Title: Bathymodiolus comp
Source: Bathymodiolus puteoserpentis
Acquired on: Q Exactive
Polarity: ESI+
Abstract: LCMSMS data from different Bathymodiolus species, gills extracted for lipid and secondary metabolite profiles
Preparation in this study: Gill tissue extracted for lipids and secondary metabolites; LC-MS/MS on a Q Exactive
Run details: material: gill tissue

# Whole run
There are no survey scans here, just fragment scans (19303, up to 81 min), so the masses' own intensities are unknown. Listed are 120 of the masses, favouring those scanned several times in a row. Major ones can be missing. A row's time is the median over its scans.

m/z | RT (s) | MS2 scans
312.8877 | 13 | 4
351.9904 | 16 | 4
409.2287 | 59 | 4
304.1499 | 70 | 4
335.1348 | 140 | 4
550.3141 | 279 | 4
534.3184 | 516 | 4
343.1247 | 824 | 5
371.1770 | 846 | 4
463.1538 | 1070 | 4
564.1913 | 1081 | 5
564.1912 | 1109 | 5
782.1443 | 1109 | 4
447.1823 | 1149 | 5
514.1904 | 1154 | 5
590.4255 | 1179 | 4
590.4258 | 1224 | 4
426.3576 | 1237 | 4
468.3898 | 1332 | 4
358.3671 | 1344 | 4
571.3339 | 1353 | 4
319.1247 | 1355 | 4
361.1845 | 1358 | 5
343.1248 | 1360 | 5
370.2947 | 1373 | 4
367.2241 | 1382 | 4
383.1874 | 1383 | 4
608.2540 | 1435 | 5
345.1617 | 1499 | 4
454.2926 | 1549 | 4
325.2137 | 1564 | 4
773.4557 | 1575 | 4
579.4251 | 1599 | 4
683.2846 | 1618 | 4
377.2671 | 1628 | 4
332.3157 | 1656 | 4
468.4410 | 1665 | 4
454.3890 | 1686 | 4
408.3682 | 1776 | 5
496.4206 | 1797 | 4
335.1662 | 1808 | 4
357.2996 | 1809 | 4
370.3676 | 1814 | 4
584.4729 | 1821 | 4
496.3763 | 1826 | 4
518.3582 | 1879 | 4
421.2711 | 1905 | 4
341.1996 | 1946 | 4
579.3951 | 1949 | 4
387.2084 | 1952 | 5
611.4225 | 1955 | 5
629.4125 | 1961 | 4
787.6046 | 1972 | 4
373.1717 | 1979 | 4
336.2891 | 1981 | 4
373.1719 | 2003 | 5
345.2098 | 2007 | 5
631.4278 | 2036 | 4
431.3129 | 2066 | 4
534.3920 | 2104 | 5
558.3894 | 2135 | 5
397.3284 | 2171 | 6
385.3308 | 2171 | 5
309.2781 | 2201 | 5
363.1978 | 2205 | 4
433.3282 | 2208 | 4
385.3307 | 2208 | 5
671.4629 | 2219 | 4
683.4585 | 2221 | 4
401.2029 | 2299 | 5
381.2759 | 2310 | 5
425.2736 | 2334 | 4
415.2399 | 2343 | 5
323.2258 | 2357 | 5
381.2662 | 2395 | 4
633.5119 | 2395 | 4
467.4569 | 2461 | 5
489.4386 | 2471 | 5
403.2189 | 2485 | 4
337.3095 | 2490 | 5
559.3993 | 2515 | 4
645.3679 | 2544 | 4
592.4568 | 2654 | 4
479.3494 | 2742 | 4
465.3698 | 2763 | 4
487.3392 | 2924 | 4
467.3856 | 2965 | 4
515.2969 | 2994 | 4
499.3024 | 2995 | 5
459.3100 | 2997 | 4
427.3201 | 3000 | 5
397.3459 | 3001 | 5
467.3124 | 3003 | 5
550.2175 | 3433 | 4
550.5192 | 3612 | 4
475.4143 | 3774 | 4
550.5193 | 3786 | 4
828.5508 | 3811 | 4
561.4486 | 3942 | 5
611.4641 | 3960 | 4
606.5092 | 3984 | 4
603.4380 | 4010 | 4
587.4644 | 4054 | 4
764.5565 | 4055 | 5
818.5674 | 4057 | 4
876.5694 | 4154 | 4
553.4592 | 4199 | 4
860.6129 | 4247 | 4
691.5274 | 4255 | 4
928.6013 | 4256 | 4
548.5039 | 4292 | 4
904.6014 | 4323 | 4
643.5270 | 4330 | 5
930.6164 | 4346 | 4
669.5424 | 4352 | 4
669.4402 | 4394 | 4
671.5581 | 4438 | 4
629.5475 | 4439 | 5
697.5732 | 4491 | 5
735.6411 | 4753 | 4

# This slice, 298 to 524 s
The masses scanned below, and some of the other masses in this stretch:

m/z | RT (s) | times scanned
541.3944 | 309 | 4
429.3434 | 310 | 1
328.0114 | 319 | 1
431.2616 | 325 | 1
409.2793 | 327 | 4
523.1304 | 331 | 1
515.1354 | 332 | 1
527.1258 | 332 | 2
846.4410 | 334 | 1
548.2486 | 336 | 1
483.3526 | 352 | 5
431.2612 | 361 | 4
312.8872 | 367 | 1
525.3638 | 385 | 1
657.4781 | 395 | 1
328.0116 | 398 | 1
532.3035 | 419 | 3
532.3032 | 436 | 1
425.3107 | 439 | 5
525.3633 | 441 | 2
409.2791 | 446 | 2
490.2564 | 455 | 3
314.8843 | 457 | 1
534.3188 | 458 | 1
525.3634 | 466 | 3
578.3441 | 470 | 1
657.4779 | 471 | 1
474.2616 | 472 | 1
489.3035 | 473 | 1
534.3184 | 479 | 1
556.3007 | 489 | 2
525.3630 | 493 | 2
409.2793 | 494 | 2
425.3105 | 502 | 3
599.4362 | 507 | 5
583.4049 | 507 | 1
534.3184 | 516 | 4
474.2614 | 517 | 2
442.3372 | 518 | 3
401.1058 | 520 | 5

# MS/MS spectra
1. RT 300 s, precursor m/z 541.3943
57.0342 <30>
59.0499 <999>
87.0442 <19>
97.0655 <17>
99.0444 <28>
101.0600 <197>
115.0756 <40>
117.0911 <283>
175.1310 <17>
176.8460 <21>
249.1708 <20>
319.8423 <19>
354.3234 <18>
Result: Level 2: PPG (9) | C27H56O10 | [M+H]+ | CC(O)COC(C)COC(C)COC(C)COC(C)COC(C)COC(C)COC(C)COC(C)CO.
Peaks:
- 57.0342: C3H5O+
- 59.0499: C3H7O+
- 115.0756: C6H11O2+
- 117.0911: C6H13O2+

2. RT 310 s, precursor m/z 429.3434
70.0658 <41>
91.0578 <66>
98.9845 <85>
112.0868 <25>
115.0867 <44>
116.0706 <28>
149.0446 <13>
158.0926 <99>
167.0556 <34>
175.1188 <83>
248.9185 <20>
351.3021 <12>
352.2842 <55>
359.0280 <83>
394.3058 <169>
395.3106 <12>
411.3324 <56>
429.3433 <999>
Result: Ion C22H45N4O4+, likely [M+H]+ of C22H44N4O4; structure open.

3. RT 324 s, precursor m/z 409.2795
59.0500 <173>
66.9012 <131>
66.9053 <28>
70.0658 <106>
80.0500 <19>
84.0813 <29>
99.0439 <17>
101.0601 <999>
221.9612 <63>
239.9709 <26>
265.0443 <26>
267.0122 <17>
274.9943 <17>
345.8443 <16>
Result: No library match. No confident formula. Fragments with one fitting formula: 101.0601 C5H9O2+, 70.0658 C4H8N+.

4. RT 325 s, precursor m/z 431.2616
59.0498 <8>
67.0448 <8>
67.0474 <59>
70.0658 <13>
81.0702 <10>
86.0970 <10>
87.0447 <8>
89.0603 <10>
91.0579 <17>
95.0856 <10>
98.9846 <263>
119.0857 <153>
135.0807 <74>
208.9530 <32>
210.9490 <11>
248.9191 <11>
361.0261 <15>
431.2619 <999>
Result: Tentative composition C20H40NaO8+. This ion alone may not settle the call.
Peaks:
- 119.0857: C9H11+
- 135.0807: C9H11O+
- 431.2619: precursor

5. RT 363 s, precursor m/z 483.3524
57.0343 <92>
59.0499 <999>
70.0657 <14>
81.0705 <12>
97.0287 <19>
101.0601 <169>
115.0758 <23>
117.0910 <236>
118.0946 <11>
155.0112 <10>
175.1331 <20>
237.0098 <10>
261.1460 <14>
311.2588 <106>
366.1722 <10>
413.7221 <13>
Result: Level 2: PPG (8) | C24H50O9 | [M+H]+ | CC(O)COC(C)COC(C)COC(C)COC(C)COC(C)COC(C)COC(C)CO. (Organic oxygen compounds > Organooxygen compounds).
Peaks:
- 57.0343: C3H5O+
- 59.0499: C3H7O+
- 115.0758: C6H11O2+
- 117.0910: C6H13O2+
- 175.1331: C9H19O3+

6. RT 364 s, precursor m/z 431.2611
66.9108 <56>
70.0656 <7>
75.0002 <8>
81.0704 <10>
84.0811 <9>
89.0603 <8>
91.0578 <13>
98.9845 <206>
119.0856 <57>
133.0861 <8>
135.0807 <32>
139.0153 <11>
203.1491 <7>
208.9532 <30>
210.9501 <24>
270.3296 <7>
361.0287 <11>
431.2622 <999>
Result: The ion is C20H40NaO8+. This ion alone may not settle the call.
Peaks:
- 81.0704: C6H9+
- 119.0856: C9H11+
- 135.0807: C9H11O+
- 431.2622: precursor

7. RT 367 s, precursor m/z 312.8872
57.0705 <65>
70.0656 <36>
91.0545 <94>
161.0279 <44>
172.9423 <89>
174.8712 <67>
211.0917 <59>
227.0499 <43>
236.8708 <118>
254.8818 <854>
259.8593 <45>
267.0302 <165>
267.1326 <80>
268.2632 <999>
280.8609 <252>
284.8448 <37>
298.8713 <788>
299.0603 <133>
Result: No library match. No confident formula. Precursor loses CH4O to 280.8609. Fragments with one fitting formula: 91.0545 C7H7+, 57.0705 C4H9+.

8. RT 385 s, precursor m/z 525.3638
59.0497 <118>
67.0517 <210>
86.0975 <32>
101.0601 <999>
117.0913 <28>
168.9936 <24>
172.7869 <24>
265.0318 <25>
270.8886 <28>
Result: The ion is C26H53O10+.
Peaks:
- 59.0497: C3H7O+
- 101.0601: C5H9O2+

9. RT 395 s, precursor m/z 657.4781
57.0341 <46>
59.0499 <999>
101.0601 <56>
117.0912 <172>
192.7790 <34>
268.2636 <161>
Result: [M+H]+ of C33H68O12: PPG (11), CC(O)COC(C)COC(C)COC(C)COC(C)COC(C)COC(C)COC(C)COC(C)COC(C)COC(C)CO. Likely class: Organooxygen compounds.
Peaks:
- 57.0341: C3H5O+
- 59.0499: C3H7O+
- 101.0601: C5H9O2+
- 117.0912: C6H13O2+
Chance of each structure for C33H68O12 [M+H]+:
- 92% PPG (11), CC(O)COC(C)COC(C)COC(C)COC(C)COC(C)COC(C)COC(C)COC(C)COC(C)COC(C)CO
- 8% none of these

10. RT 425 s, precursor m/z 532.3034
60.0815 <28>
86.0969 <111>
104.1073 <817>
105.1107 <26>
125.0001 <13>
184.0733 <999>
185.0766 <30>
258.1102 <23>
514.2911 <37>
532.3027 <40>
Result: Likely the lipid PC 18:3 (C26H46NO8P, [M+H]+).
Peaks:
- 86.0969: C5H12N+
- 104.1073: C5H14NO+
- 184.0733: C5H15NO4P+
- 532.3027: precursor

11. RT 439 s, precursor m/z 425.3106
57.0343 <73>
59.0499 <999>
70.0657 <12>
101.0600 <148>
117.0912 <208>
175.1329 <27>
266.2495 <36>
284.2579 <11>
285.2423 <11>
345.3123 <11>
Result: Likely PPG (7), CC(O)COC(C)COC(C)COC(C)COC(C)COC(C)COC(C)CO (C21H44O8, [M+H]+). Likely class: Organooxygen compounds.
Peaks:
- 57.0343: C3H5O+
- 59.0499: C3H7O+
- 101.0600: C5H9O2+
- 117.0912: C6H13O2+
Chance of each structure for C21H44O8 [M+H]+:
- 72% PPG (7), CC(O)COC(C)COC(C)COC(C)COC(C)COC(C)COC(C)CO
- 28% none of these

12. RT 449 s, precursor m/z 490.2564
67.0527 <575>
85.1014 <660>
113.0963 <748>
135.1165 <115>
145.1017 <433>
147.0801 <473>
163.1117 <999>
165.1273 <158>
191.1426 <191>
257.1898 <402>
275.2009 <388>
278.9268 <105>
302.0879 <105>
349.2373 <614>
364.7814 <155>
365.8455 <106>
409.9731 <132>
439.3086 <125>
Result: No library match. No confident formula. Fragments with one fitting formula: 145.1017 C11H13+, 113.0963 C7H13O+, 85.1014 C6H13+.

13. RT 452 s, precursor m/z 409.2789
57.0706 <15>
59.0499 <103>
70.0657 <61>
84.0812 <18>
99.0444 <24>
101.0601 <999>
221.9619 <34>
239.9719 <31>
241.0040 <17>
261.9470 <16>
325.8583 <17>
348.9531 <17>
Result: The ion is C20H41O8+.
Peaks:
- 59.0499: C3H7O+
- 101.0601: C5H9O2+
Chance of each structure for C20H40O8 [M+H]+:
- 11% CC(=O)OCC(C)OCC(C)OCC(C)OCC(C)OCC(C)OCC(C)O (in silico)
- 8% CC(=O)OC(C)COC(C)COC(C)COC(C)COC(C)COC(C)CO (in silico)
- 81% none of these

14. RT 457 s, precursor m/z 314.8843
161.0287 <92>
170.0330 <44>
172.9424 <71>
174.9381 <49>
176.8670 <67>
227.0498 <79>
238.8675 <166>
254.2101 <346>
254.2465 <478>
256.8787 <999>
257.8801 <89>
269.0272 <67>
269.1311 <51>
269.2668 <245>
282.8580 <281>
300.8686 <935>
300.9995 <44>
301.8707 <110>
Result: Reads as inorganic or metal-containing ion.

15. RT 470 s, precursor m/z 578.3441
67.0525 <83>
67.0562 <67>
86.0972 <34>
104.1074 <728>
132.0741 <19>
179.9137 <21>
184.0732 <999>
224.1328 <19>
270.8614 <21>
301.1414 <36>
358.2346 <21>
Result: Likely the lipid PC 20:2;O (C28H52NO9P, [M+H]+).
Peaks:
- 104.1074: C5H14NO+
- 184.0732: C5H15NO4P+

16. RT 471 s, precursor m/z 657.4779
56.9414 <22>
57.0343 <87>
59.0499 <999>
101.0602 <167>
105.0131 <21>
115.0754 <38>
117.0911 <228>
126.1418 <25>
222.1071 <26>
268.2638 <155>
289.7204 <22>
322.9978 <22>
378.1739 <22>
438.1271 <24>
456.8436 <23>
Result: [M+H]+ of C33H68O12: PPG (11), CC(O)COC(C)COC(C)COC(C)COC(C)COC(C)COC(C)COC(C)COC(C)COC(C)COC(C)CO.
Peaks:
- 57.0343: C3H5O+
- 59.0499: C3H7O+
- 101.0602: C5H9O2+
- 117.0911: C6H13O2+
Chance of each structure for C33H68O12 [M+H]+:
- 91% PPG (11), CC(O)COC(C)COC(C)COC(C)COC(C)COC(C)COC(C)COC(C)COC(C)COC(C)COC(C)CO
- 9% none of these

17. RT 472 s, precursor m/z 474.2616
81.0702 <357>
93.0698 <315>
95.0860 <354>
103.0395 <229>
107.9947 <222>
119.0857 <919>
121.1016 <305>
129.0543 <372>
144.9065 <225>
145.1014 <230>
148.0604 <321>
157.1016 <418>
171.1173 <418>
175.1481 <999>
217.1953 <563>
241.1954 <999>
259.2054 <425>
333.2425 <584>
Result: Level 3: LPE 18:4 | C23H40NO7P | [M+H]+.
Peaks:
- 81.0702: C6H9+
- 93.0698: C7H9+
- 95.0860: C7H11+
- 103.0395: C4H7O3+
- 119.0857: C9H11+
- 121.1016: C9H13+
- 129.0543: C6H9O3+
- 145.1014: C11H13+
- 148.0604: C5H10NO4+
- 157.1016: C12H13+
- 171.1173: C13H15+
- 175.1481: C13H19+
- 217.1953: C16H25+
- 241.1954: C18H25+
- 333.2425: C21H33O3+

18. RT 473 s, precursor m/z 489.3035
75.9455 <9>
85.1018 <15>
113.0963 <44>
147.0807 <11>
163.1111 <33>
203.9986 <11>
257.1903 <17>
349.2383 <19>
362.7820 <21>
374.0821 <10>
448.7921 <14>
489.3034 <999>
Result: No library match. No confident formula. Fragments with one fitting formula: 113.0963 C7H13O+, 85.1018 C6H13+.

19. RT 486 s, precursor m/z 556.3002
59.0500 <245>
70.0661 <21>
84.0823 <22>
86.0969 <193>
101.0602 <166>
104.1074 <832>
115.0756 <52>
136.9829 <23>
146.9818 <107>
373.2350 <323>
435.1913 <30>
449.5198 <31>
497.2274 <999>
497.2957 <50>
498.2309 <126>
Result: Ion C26H48NNaO8P+, likely [M+Na]+ of C26H48NO8P; structure open. Likely class: Glycerophospholipids.
Peaks:
- 59.0500: C3H7O+
- 86.0969: C5H12N+
- 101.0602: C5H9O2+
- 104.1074: C5H14NO+
- 115.0756: C6H11O2+
- 146.9818: C2H5NaO4P+
- 497.2274: C23H39NaO8P+ (loss of C3H9N)
Chance of each structure for C26H48NO8P [M+Na]+:
- 12% CCCCCc1oc(CCCCCCC(=O)OCC(O)COP(=O)([O-])OCC[N+](C)(C)C)c(C)c1C (in silico)
- 5% CCCCCc1oc(CCCCCCC(=O)OC(CO)COP(=O)([O-])OCC[N+](C)(C)C)c(C)c1C (in silico)
- 83% none of these

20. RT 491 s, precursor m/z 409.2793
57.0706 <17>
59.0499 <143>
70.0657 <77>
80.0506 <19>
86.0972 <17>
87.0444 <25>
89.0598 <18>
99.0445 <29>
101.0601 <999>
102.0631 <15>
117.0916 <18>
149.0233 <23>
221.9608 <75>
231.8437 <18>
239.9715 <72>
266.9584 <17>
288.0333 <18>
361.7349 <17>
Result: The ion is C20H41O8+.
Peaks:
- 59.0499: C3H7O+
- 101.0601: C5H9O2+
Chance of each structure for C20H40O8 [M+H]+:
- 11% CC(=O)OCC(C)OCC(C)OCC(C)OCC(C)OCC(C)OCC(C)O (in silico)
- 8% CC(=O)OC(C)COC(C)COC(C)COC(C)COC(C)COC(C)CO (in silico)
- 81% none of these

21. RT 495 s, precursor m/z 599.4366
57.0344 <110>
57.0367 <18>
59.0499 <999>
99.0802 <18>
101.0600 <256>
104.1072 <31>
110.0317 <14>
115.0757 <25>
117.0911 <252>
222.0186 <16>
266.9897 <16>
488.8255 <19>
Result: [M+H]+ of C30H62O11; a weak lead is CC(O)COC(C)COC(C)COC(C)COC(C)COCC(C)OCC(C)OCC(C)OCC(C)OCC(C)O or something close to it. Likely class: Organooxygen compounds.
Peaks:
- 57.0344: C3H5O+
- 59.0499: C3H7O+
- 101.0600: C5H9O2+
- 117.0911: C6H13O2+

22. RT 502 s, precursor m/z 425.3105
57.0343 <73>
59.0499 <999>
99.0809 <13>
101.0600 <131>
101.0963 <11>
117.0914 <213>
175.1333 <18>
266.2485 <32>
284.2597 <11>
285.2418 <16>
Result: Likely PPG (7), CC(O)COC(C)COC(C)COC(C)COC(C)COC(C)COC(C)CO (C21H44O8, [M+H]+). Likely class: Organooxygen compounds.
Peaks:
- 57.0343: C3H5O+
- 59.0499: C3H7O+
- 101.0600: C5H9O2+
- 117.0914: C6H13O2+
Chance of each structure for C21H44O8 [M+H]+:
- 72% PPG (7), CC(O)COC(C)COC(C)COC(C)COC(C)COC(C)COC(C)CO
- 28% none of these

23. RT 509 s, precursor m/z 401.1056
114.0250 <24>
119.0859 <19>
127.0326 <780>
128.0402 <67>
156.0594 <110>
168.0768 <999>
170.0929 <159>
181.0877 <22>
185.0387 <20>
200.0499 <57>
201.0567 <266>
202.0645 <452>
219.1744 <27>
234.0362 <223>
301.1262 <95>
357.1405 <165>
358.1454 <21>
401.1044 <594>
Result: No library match. Formula candidates: C14H21N6O4S2+, score 0.24. Fragments with one fitting formula: 170.0929 C7H12N3O2+, 168.0768 C7H10N3O2+.

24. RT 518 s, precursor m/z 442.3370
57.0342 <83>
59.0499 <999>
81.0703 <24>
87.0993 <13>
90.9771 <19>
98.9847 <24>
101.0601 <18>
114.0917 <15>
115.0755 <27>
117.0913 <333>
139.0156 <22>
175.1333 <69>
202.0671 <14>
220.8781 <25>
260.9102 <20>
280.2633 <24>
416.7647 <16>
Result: [M+NH4]+ of C21H44O8: PPG (7), CC(O)COC(C)COC(C)COC(C)COC(C)COC(C)COC(C)CO, or an isomer much like it. Likely class: Organooxygen compounds.
Peaks:
- 57.0342: C3H5O+
- 59.0499: C3H7O+
- 117.0913: C6H13O2+
- 175.1333: C9H19O3+
Chance of each structure for C21H44O8 [M+NH4]+:
- 34% PPG (7), CC(O)COC(C)COC(C)COC(C)COC(C)COC(C)COC(C)CO
- 6% CC(O)COCC(C)OCC(C)OCC(C)OCC(C)OCC(C)OCC(C)O
- 60% none of these

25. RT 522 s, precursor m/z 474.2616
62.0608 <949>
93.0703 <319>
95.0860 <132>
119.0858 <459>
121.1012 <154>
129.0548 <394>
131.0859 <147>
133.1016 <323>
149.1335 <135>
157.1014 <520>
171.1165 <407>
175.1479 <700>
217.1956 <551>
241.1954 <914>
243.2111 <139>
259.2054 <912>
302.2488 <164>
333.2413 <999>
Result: Level 3: LPE 18:4 | C23H40NO7P | [M+H]+.
Peaks:
- 62.0608: C2H8NO+
- 93.0703: C7H9+
- 95.0860: C7H11+
- 119.0858: C9H11+
- 121.1012: C9H13+
- 129.0548: C6H9O3+
- 131.0859: C10H11+
- 133.1016: C10H13+
- 149.1335: C11H17+
- 157.1014: C12H13+
- 171.1165: C13H15+
- 175.1479: C13H19+
- 217.1956: C16H25+
- 241.1954: C18H25+
- 243.2111: C18H27+
- 259.2054: C18H27O+
- 302.2488: C20H32NO+

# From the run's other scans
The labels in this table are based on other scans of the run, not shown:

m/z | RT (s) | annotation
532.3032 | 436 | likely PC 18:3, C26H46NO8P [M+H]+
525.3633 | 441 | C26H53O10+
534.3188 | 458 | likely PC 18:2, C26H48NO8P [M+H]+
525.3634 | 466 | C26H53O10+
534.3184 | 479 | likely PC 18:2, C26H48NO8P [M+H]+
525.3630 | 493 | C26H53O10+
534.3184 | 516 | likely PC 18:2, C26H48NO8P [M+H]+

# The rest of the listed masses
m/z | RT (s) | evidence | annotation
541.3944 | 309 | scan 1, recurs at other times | putatively PPG (9), C27H56O10 [M+H]+, usually a lab contaminant (perhaps background, or a peak's tail)
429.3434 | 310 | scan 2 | probably C22H44N4O4 [M+H]+
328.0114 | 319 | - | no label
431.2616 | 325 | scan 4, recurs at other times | tentatively C20H40NaO8+ (perhaps background, or a peak's tail)
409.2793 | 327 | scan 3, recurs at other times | no label (perhaps background, or a peak's tail)
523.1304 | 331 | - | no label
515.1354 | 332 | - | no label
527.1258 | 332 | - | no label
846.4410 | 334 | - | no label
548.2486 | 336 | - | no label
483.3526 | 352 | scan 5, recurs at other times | putatively PPG (8), C24H50O9 [M+H]+, usually a lab contaminant (perhaps background, or a peak's tail)
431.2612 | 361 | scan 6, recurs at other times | probably C20H40NaO8+ (perhaps background, or a peak's tail)
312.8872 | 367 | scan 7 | no label
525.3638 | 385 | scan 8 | C26H53O10+
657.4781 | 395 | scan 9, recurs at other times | PPG (11), C33H68O12 [M+H]+, usually a lab contaminant (perhaps background, or a peak's tail)
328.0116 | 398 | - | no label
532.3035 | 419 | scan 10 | likely PC 18:3, C26H46NO8P [M+H]+
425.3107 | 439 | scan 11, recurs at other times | likely PPG (7), C21H44O8 [M+H]+, usually a lab contaminant (perhaps background, or a peak's tail)
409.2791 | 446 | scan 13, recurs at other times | C20H41O8+ (perhaps background, or a peak's tail)
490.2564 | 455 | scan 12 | no label
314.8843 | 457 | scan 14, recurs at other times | probably an inorganic or metal-containing ion (perhaps background, or a peak's tail)
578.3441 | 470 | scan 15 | likely PC 20:2;O, C28H52NO9P [M+H]+
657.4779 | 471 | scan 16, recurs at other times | PPG (11), C33H68O12 [M+H]+, usually a lab contaminant (perhaps background, or a peak's tail)
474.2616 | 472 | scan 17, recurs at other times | LPE 18:4, C23H40NO7P [M+H]+ (perhaps background, or a peak's tail)
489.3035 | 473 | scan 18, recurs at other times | no label (perhaps background, or a peak's tail)
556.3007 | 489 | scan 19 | probably C26H48NO8P [M+Na]+
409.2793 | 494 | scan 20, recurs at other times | C20H41O8+ (perhaps background, or a peak's tail)
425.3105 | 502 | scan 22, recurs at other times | likely PPG (7), C21H44O8 [M+H]+, usually a lab contaminant (perhaps background, or a peak's tail)
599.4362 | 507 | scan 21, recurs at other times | tentatively CC(O)COC(C)COC(C)COC(C)COC(C)COCC(C)OCC(C)OCC(C)OCC(C)OCC(C)O or an isomer, C30H62O11 [M+H]+, usually a lab contaminant (perhaps background, or a peak's tail)
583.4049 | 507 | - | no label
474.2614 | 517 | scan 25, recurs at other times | LPE 18:4, C23H40NO7P [M+H]+ (perhaps background, or a peak's tail)
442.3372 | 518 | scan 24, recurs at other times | PPG (7) or an isomer, C21H44O8 [M+NH4]+, usually a lab contaminant (perhaps background, or a peak's tail)
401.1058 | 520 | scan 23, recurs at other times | no label (perhaps background, or a peak's tail)